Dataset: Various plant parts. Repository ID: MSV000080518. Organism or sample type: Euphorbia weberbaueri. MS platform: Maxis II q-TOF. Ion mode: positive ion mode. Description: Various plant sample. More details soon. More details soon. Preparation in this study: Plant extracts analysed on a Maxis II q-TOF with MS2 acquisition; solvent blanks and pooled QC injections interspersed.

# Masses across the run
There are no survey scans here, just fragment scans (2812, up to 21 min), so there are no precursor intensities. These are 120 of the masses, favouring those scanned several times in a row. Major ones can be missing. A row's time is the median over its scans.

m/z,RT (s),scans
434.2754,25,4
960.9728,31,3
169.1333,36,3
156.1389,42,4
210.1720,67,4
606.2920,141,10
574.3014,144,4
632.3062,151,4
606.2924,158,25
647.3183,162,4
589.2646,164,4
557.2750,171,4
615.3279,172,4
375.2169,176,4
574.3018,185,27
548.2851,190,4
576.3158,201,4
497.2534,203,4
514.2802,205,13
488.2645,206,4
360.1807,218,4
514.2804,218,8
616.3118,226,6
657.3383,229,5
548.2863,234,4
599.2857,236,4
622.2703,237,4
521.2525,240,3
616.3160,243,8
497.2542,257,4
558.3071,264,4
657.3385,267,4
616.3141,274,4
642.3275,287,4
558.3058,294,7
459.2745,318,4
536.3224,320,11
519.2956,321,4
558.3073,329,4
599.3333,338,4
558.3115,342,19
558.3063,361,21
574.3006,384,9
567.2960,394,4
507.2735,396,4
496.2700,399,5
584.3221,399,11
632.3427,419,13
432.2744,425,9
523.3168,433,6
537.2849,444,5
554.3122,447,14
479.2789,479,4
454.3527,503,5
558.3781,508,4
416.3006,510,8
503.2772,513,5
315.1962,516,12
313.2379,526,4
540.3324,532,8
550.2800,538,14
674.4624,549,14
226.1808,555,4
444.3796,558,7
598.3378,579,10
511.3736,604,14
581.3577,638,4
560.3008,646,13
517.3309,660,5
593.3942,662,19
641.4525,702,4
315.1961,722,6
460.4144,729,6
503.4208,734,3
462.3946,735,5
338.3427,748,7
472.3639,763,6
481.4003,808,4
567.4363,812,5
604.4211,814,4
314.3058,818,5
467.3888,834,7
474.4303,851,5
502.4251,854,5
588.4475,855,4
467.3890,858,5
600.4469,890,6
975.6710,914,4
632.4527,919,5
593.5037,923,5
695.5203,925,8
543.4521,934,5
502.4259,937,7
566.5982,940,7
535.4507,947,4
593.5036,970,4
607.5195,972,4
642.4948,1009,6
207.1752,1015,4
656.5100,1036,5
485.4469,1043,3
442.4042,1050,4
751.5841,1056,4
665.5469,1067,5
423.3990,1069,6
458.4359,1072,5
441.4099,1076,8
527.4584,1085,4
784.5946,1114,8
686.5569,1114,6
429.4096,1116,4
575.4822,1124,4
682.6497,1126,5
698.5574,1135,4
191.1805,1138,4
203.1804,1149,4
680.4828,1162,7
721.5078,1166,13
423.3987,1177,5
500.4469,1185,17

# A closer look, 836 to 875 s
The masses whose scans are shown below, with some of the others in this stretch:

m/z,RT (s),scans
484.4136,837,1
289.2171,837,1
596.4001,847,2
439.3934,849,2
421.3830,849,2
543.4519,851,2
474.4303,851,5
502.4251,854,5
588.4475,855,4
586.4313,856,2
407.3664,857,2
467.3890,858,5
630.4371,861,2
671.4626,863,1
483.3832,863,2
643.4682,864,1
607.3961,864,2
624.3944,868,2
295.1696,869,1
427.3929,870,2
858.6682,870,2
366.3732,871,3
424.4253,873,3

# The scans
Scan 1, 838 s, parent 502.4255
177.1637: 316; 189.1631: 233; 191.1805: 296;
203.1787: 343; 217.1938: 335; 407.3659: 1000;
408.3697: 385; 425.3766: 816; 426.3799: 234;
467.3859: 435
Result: Ion C32H56NO3+, likely [M+NH4]+ of C32H52O3; structure open.
Peaks:
- 467.3859 = C32H51O2+ (H2O + NH3 lost)
- 425.3766 = C30H49O+ (C2H7NO2 lost)
- 407.3659 = C30H47+
- 217.1938 = C16H25+
- 203.1787 = C15H23+
- 191.1805 = C14H23+
- 189.1631 = C14H21+
- 177.1637 = C13H21+

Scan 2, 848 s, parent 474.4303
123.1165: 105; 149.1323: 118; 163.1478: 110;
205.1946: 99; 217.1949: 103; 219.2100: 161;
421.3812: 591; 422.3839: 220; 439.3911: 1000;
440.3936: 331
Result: Ion C31H56NO2+, likely [M+NH4]+ of C31H52O2; structure open.
Peaks:
- 439.3911 = C31H51O+ (H2O + NH3 lost)
- 421.3812 = C31H49+ (2 H2O + NH3 lost)
- 219.2100 = C16H27+
- 217.1949 = C16H25+
- 205.1946 = C15H25+
- 163.1478 = C12H19+
- 149.1323 = C11H17+
- 123.1165 = C9H15+

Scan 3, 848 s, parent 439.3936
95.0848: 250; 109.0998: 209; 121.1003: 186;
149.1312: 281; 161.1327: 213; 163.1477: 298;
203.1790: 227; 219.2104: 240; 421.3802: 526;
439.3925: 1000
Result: Elutes with scan 2, and the two masses fit one molecule, C31H52O2, as [M+NH4]+ there and [M+H-H2O]+ here. The ion is then C31H51O+.
Peaks:
- 439.3925 = precursor
- 421.3802 = C31H49+ (H2O lost)
- 219.2104 = C16H27+
- 203.1790 = C15H23+
- 163.1477 = C12H19+
- 161.1327 = C12H17+
- 149.1312 = C11H17+
- 121.1003 = C9H13+
- 109.0998 = C8H13+
- 95.0848 = C7H11+

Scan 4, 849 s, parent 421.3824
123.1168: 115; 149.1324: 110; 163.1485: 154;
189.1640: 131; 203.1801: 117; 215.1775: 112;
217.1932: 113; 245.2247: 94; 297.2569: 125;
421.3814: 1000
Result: Elutes with scan 2, and together they fit one molecule, C31H52O2, as [M+NH4]+ there and [M+H-2H2O]+ here. The ion is then C31H49+.
Peaks:
- 421.3814 = precursor
- 297.2569 = C22H33+
- 245.2247 = C18H29+
- 217.1932 = C16H25+
- 215.1775 = C16H23+
- 203.1801 = C15H23+
- 189.1640 = C14H21+
- 163.1485 = C12H19+
- 149.1324 = C11H17+
- 123.1168 = C9H15+

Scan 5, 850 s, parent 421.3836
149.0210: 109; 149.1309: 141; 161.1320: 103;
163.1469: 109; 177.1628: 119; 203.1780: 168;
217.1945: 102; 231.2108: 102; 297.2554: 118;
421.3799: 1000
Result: Appears at about the same time as scan 2, and the two masses fit one molecule, C31H52O2, as [M+NH4]+ there and [M+H-2H2O]+ here. So this ion is probably C31H49+.
Peaks:
- 421.3799 = precursor
- 297.2554 = C22H33+
- 231.2108 = C17H27+
- 217.1945 = C16H25+
- 203.1780 = C15H23+
- 177.1628 = C13H21+
- 163.1469 = C12H19+
- 161.1320 = C12H17+
- 149.1309 = C11H17+

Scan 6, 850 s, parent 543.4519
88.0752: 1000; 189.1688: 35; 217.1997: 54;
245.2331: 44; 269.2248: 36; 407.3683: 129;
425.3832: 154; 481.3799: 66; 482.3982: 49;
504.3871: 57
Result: Composition C34H59N2O3+; not identified further. Another ion of the same compound would help confirm this.
Peaks:
- 482.3982 = C32H52NO2+ (C2H7NO lost)
- 481.3799 = C31H49N2O2+
- 407.3683 = C30H47+
- 88.0752 = C4H10NO+

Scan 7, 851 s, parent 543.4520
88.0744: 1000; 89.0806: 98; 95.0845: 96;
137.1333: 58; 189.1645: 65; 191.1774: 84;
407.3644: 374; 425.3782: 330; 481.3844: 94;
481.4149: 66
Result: Composition C34H59N2O3+; not identified further. Another ion of the same compound would help confirm this.
Peaks:
- 481.4149 = C32H53N2O+ (C2H6O2 lost)
- 425.3782 = C30H49O+
- 191.1774 = C14H23+
- 189.1645 = C14H21+
- 137.1333 = C10H17+
- 95.0845 = C7H11+
- 88.0744 = C4H10NO+

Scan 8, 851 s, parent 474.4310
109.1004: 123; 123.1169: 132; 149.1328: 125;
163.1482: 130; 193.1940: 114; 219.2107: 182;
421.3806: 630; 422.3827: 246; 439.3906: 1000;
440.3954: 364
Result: Ion C31H56NO2+, likely [M+NH4]+ of C31H52O2; structure open.
Peaks:
- 439.3906 = C31H51O+ (H2O + NH3 lost)
- 421.3806 = C31H49+ (2 H2O + NH3 lost)
- 219.2107 = C16H27+
- 193.1940 = C14H25+
- 163.1482 = C12H19+
- 149.1328 = C11H17+
- 123.1169 = C9H15+
- 109.1004 = C8H13+

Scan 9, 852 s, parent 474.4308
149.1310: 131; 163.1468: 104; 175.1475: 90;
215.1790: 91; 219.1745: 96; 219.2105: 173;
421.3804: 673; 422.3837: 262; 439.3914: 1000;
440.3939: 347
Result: Ion C31H56NO2+, likely [M+NH4]+ of C31H52O2; structure open.
Peaks:
- 439.3914 = C31H51O+ (H2O + NH3 lost)
- 421.3804 = C31H49+ (2 H2O + NH3 lost)
- 219.2105 = C16H27+
- 219.1745 = C15H23O+
- 215.1790 = C16H23+
- 175.1475 = C13H19+
- 163.1468 = C12H19+
- 149.1310 = C11H17+

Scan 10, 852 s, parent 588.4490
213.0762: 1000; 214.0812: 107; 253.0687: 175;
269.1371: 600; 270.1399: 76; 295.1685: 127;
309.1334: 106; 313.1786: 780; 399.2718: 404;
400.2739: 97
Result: Tentative composition C32H62NO8+. A better scan would help confirm this.
Peaks:
- 399.2718 = C22H39O6+
- 313.1786 = C20H25O3+
- 309.1334 = C16H21O6+
- 295.1685 = C20H23O2+
- 269.1371 = C14H21O5+
- 253.0687 = C12H13O6+
- 213.0762 = C10H13O5+
Possible structures for C32H58O8 [M+NH4]+ (probability):
- tris(2-ethylhexyl) 2-acetyloxypropane-1,2,3-tricarboxylate, CCCCC(CC)COC(=O)CC(CC(=O)OCC(CC)CCCC)(OC(C)=O)C(=O)OCC(CC)CCCC, p=0.18
- none of these, p=0.82

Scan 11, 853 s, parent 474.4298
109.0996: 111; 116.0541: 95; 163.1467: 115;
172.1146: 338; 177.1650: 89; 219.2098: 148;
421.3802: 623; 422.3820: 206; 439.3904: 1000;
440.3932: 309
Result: Ion C31H56NO2+, likely [M+NH4]+ of C31H52O2; structure open.
Peaks:
- 439.3904 = C31H51O+ (H2O + NH3 lost)
- 421.3802 = C31H49+ (2 H2O + NH3 lost)
- 219.2098 = C16H27+
- 177.1650 = C13H21+
- 163.1467 = C12H19+
- 109.0996 = C8H13+

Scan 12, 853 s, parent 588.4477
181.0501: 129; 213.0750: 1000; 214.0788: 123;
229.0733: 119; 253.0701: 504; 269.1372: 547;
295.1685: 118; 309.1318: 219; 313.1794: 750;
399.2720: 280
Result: Tentative composition C32H62NO8+. A better scan would help confirm this.
Peaks:
- 399.2720 = C22H39O6+
- 313.1794 = C20H25O3+
- 309.1318 = C16H21O6+
- 295.1685 = C20H23O2+
- 269.1372 = C14H21O5+
- 253.0701 = C12H13O6+
- 213.0750 = C10H13O5+
- 181.0501 = C9H9O4+
Possible structures for C32H58O8 [M+NH4]+ (probability):
- tris(2-ethylhexyl) 2-acetyloxypropane-1,2,3-tricarboxylate, CCCCC(CC)COC(=O)CC(CC(=O)OCC(CC)CCCC)(OC(C)=O)C(=O)OCC(CC)CCCC, p=0.16
- none of these, p=0.84

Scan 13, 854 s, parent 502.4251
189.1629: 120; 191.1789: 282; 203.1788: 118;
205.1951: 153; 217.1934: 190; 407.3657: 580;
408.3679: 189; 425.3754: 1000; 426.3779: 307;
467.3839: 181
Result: Ion C32H56NO3+, likely [M+NH4]+ of C32H52O3; structure open.
Peaks:
- 467.3839 = C32H51O2+ (H2O + NH3 lost)
- 425.3754 = C30H49O+ (C2H7NO2 lost)
- 407.3657 = C30H47+
- 217.1934 = C16H25+
- 205.1951 = C15H25+
- 203.1788 = C15H23+
- 191.1789 = C14H23+
- 189.1629 = C14H21+

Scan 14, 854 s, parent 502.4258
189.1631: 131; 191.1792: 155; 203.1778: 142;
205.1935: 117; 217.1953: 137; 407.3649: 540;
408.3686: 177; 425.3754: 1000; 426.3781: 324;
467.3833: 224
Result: Ion C32H56NO3+, likely [M+NH4]+ of C32H52O3; structure open.
Peaks:
- 467.3833 = C32H51O2+ (H2O + NH3 lost)
- 425.3754 = C30H49O+ (C2H7NO2 lost)
- 407.3649 = C30H47+
- 217.1953 = C16H25+
- 205.1935 = C15H25+
- 203.1778 = C15H23+
- 191.1792 = C14H23+
- 189.1631 = C14H21+

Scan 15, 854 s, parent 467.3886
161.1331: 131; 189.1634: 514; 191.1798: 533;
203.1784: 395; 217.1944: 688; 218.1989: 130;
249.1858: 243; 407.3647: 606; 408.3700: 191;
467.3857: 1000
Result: This mass peaks at the same time as that of scan 1, and the two masses fit one molecule, C32H52O3, as [M+NH4]+ there and [M+H-H2O]+ here. The ion is then C32H51O2+.
Peaks:
- 467.3857 = precursor
- 407.3647 = C30H47+ (C2H4O2 lost)
- 249.1858 = C16H25O2+
- 217.1944 = C16H25+
- 203.1784 = C15H23+
- 191.1798 = C14H23+
- 189.1634 = C14H21+
- 161.1331 = C12H17+

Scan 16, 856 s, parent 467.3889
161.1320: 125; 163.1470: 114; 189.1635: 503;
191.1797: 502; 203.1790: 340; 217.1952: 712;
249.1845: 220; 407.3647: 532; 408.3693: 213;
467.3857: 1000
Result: This mass peaks at the same time as that of scan 1, and together they fit one molecule, C32H52O3, as [M+NH4]+ there and [M+H-H2O]+ here. That would make the ion C32H51O2+.
Peaks:
- 467.3857 = precursor
- 407.3647 = C30H47+ (C2H4O2 lost)
- 249.1845 = C16H25O2+
- 217.1952 = C16H25+
- 203.1790 = C15H23+
- 191.1797 = C14H23+
- 189.1635 = C14H21+
- 163.1470 = C12H19+
- 161.1320 = C12H17+

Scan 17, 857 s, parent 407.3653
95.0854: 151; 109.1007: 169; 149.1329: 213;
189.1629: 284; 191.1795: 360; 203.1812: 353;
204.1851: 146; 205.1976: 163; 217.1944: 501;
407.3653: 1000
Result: Ion C30H47+, likely [M+H-2H2O]+ of C30H50O2; structure open.
Peaks:
- 407.3653 = precursor
- 217.1944 = C16H25+
- 203.1812 = C15H23+
- 191.1795 = C14H23+
- 189.1629 = C14H21+
- 149.1329 = C11H17+
- 109.1007 = C8H13+
- 95.0854 = C7H11+

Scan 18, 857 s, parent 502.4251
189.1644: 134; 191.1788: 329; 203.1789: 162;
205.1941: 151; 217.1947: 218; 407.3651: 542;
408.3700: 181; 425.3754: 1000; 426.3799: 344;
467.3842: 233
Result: Ion C32H56NO3+, likely [M+NH4]+ of C32H52O3; structure open.
Peaks:
- 467.3842 = C32H51O2+ (H2O + NH3 lost)
- 425.3754 = C30H49O+ (C2H7NO2 lost)
- 407.3651 = C30H47+
- 217.1947 = C16H25+
- 205.1941 = C15H25+
- 203.1789 = C15H23+
- 191.1788 = C14H23+
- 189.1644 = C14H21+

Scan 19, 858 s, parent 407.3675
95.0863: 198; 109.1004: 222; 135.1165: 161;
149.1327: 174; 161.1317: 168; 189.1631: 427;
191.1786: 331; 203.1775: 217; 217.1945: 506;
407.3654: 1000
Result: Composition C30H47+; not identified further.
Peaks:
- 407.3654 = precursor
- 217.1945 = C16H25+
- 203.1775 = C15H23+
- 191.1786 = C14H23+
- 189.1631 = C14H21+
- 161.1317 = C12H17+
- 149.1327 = C11H17+
- 135.1165 = C10H15+
- 109.1004 = C8H13+
- 95.0863 = C7H11+
Possible structures for C30H50O2 [M+H-2H2O]+ (probability):
- Betulin, C=C(C)C1CCC2(CO)CCC3(C)C(CCC4C5(C)CCC(O)C(C)(C)C5CCC43C)C12, p=0.13
- none of these, p=0.87

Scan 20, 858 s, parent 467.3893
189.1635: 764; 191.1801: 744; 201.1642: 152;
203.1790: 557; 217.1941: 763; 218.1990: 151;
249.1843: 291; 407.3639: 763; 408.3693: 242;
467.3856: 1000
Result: This mass peaks at the same time as that of scan 1, and the two masses fit one molecule, C32H52O3, as [M+NH4]+ there and [M+H-H2O]+ here. The ion is then C32H51O2+.
Peaks:
- 467.3856 = precursor
- 407.3639 = C30H47+ (C2H4O2 lost)
- 249.1843 = C16H25O2+
- 217.1941 = C16H25+
- 203.1790 = C15H23+
- 201.1642 = C15H21+
- 191.1801 = C14H23+
- 189.1635 = C14H21+

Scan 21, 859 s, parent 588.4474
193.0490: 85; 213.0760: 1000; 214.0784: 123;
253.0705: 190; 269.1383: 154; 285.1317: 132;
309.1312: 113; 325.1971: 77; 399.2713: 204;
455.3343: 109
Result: Tentative composition C32H62NO8+. A better scan would help confirm this.
Peaks:
- 455.3343 = C26H47O6+
- 399.2713 = C22H39O6+
- 309.1312 = C16H21O6+
- 285.1317 = C14H21O6+
- 269.1383 = C14H21O5+
- 253.0705 = C12H13O6+
- 213.0760 = C10H13O5+
- 193.0490 = C10H9O4+
Possible structures for C32H58O8 [M+NH4]+ (probability):
- tris(2-ethylhexyl) 2-acetyloxypropane-1,2,3-tricarboxylate, CCCCC(CC)COC(=O)CC(CC(=O)OCC(CC)CCCC)(OC(C)=O)C(=O)OCC(CC)CCCC, p=0.18
- none of these, p=0.82

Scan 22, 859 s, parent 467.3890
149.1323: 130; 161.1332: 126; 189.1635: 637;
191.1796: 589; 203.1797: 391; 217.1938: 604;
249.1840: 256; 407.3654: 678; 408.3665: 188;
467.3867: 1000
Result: This mass peaks at the same time as that of scan 1, and the two masses fit one molecule, C32H52O3, as [M+NH4]+ there and [M+H-H2O]+ here. So this ion is probably C32H51O2+.
Peaks:
- 467.3867 = precursor
- 407.3654 = C30H47+ (C2H4O2 lost)
- 249.1840 = C16H25O2+
- 217.1938 = C16H25+
- 203.1797 = C15H23+
- 191.1796 = C14H23+
- 189.1635 = C14H21+
- 161.1332 = C12H17+
- 149.1323 = C11H17+

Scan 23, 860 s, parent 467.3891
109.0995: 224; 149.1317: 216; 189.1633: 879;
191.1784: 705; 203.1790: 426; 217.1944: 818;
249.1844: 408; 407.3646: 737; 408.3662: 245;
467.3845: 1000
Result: This mass peaks at the same time as that of scan 1, and together they fit one molecule, C32H52O3, as [M+NH4]+ there and [M+H-H2O]+ here. The ion is then C32H51O2+.
Peaks:
- 467.3845 = precursor
- 407.3646 = C30H47+ (C2H4O2 lost)
- 249.1844 = C16H25O2+
- 217.1944 = C16H25+
- 203.1790 = C15H23+
- 191.1784 = C14H23+
- 189.1633 = C14H21+
- 149.1317 = C11H17+
- 109.0995 = C8H13+

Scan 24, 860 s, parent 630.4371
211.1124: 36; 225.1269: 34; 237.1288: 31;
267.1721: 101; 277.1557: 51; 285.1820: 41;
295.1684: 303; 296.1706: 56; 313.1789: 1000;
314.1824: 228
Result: Candidate ion formulas, none certain: C32H65NNaO7S+ 0.10. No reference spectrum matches.

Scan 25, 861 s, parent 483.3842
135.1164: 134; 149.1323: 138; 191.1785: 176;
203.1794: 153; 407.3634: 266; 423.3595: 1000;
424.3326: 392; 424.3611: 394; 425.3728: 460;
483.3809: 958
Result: Ion C32H51O3+, likely [M+H]+ of C32H50O3; structure open. Likely class: Prenol lipids.
Peaks:
- 483.3809 = precursor
- 425.3728 = C30H49O+ (C2H2O2 lost)
- 423.3595 = C30H47O+ (C2H4O2 lost)
- 407.3634 = C30H47+ (C2H4O3 lost)
- 203.1794 = C15H23+
- 191.1785 = C14H23+
- 149.1323 = C11H17+
- 135.1164 = C10H15+

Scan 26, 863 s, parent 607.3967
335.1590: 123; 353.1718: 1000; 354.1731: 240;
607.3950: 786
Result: Ion C36H56NaO6+, likely [M+Na]+ of C36H56O6; structure open. Likely class: Prenol lipids.
Peaks:
- 607.3950 = precursor
- 335.1590 = C20H24NaO3+

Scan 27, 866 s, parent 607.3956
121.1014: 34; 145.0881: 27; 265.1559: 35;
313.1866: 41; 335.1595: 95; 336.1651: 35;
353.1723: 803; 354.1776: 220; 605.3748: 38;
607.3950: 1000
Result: Ion C36H56NaO6+, likely [M+Na]+ of C36H56O6; structure open.
Peaks:
- 607.3950 = precursor
- 335.1595 = C20H24NaO3+
- 121.1014 = C9H13+

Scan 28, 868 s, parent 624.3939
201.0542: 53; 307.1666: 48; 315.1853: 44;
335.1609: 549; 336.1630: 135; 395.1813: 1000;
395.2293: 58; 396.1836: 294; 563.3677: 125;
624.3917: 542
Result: Candidate ion formulas, none certain: C34H60NO5P2+ 0.15. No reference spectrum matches.

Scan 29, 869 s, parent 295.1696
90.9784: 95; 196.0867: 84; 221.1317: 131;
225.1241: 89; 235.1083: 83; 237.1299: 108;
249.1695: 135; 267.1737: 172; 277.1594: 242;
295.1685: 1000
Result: Composition C20H23O2+; not identified further.
Peaks:
- 295.1685 = precursor
- 277.1594 = C20H21O+ (H2O lost)
- 267.1737 = C19H23O+ (CO lost)
- 221.1317 = C17H17+ (C3H6O2 lost)

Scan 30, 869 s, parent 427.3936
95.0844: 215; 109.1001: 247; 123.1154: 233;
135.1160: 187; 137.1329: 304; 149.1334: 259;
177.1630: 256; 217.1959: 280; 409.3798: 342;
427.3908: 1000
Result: Ion C30H51O+, likely [M+H]+ of C30H50O; structure open. Likely class: Prenol lipids.
Peaks:
- 427.3908 = precursor
- 409.3798 = C30H49+ (H2O lost)
- 217.1959 = C16H25+
- 177.1630 = C13H21+
- 149.1334 = C11H17+
- 137.1329 = C10H17+
- 135.1160 = C10H15+
- 123.1154 = C9H15+
- 109.1001 = C8H13+
- 95.0844 = C7H11+

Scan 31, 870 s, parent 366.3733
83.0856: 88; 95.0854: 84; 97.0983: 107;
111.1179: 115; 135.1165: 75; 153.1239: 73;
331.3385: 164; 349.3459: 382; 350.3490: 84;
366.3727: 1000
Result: Probably FA 24:1 amide, C24H47NO, as [M+H]+.
Peaks:
- 366.3727 = precursor
- 349.3459 = C24H45O+ (NH3 lost)
- 331.3385 = C24H43+ (H2O + NH3 lost)
- 135.1165 = C10H15+
- 111.1179 = C8H15+
- 95.0854 = C7H11+
- 83.0856 = C6H11+

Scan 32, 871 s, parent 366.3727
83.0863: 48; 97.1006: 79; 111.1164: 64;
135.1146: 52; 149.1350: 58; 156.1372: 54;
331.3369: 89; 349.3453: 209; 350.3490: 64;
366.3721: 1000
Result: Composition C24H48NO+; not identified further. Likely class: Fatty Acyls.
Peaks:
- 366.3721 = precursor
- 349.3453 = C24H45O+ (NH3 lost)
- 331.3369 = C24H43+ (H2O + NH3 lost)
- 156.1372 = C9H18NO+
- 111.1164 = C8H15+
- 97.1006 = C7H13+
- 83.0863 = C6H11+

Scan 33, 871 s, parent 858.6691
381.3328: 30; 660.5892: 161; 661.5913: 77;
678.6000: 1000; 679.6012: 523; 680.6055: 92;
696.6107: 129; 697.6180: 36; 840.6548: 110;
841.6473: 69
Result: Probably HexCer 42:2;O5, C48H91NO11, as [M+H]+.
Peaks:
- 841.6473 = C48H89O11+ (NH3 lost)
- 840.6548 = C48H90NO10+ (H2O lost)
- 696.6107 = C42H82NO6+
- 679.6012 = C46H79O3+
- 678.6000 = C42H80NO5+
- 660.5892 = C42H78NO4+

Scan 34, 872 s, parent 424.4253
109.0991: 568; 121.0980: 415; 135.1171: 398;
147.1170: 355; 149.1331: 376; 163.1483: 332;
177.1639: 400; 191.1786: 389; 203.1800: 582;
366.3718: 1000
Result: Small ions: 149.1331 C11H17+, 135.1171 C10H15+. Candidate ion formulas, none certain: C26H54N3O+ 0.12. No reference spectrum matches.

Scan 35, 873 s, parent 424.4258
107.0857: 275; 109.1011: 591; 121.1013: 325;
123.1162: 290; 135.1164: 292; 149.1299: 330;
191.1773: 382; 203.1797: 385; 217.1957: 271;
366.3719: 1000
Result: Candidate ion formulas, none certain: C26H54N3O+ 0.15. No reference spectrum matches.

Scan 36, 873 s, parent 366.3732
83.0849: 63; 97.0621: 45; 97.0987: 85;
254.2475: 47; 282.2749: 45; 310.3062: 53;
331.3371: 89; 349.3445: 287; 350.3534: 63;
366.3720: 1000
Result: Ion C24H48NO+, likely [M+H]+ of C24H47NO; structure open. Likely class: Fatty Acyls.
Peaks:
- 366.3720 = precursor
- 349.3445 = C24H45O+ (NH3 lost)
- 331.3371 = C24H43+ (H2O + NH3 lost)
- 310.3062 = C20H40NO+ (C4H8 lost)
- 254.2475 = C16H32NO+
- 83.0849 = C6H11+

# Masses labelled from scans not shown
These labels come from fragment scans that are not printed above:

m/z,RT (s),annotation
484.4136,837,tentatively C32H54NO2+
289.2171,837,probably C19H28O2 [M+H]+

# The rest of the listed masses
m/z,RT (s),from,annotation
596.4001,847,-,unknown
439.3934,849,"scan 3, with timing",probably [M+H-H2O]+ of the molecule that gives 474.4303 (C31H52O2)
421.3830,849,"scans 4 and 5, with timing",probably [M+H-2H2O]+ of the molecule that gives 474.4303 (C31H52O2)
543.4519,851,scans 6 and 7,probably C34H59N2O3+
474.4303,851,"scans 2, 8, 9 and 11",probably C31H52O2 [M+NH4]+
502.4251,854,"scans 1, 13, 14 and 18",probably C32H52O3 [M+NH4]+
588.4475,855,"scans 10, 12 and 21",tentatively C32H62NO8+
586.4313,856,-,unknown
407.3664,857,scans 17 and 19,probably C30H50O2 [M+H-2H2O]+
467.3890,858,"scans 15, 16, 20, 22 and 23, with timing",probably [M+H-H2O]+ of the molecule that gives 502.4251 (C32H52O3)
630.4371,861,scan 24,unknown
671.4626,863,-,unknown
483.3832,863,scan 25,probably C32H50O3 [M+H]+
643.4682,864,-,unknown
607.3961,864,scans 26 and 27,probably C36H56O6 [M+Na]+
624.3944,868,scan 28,unknown
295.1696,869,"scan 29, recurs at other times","C20H23O2+ (perhaps background, or a peak's tail)"
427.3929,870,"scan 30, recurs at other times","probably C30H50O [M+H]+ (perhaps background, or a peak's tail)"
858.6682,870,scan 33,"likely HexCer 42:2;O5, C48H91NO11 [M+H]+"
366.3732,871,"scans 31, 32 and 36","likely FA 24:1 amide, C24H47NO [M+H]+, usually a lab contaminant"
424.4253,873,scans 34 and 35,unknown

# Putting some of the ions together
- At 851 s, 3 masses probably come from one molecule, C31H52O2: 474.4303 [M+NH4]+, 439.3934 [M+H-H2O]+ and 421.3830 [M+H-2H2O]+.
- At 854 s, 2 masses probably come from one molecule, C32H52O3: 502.4251 [M+NH4]+ and 467.3890 [M+H-H2O]+.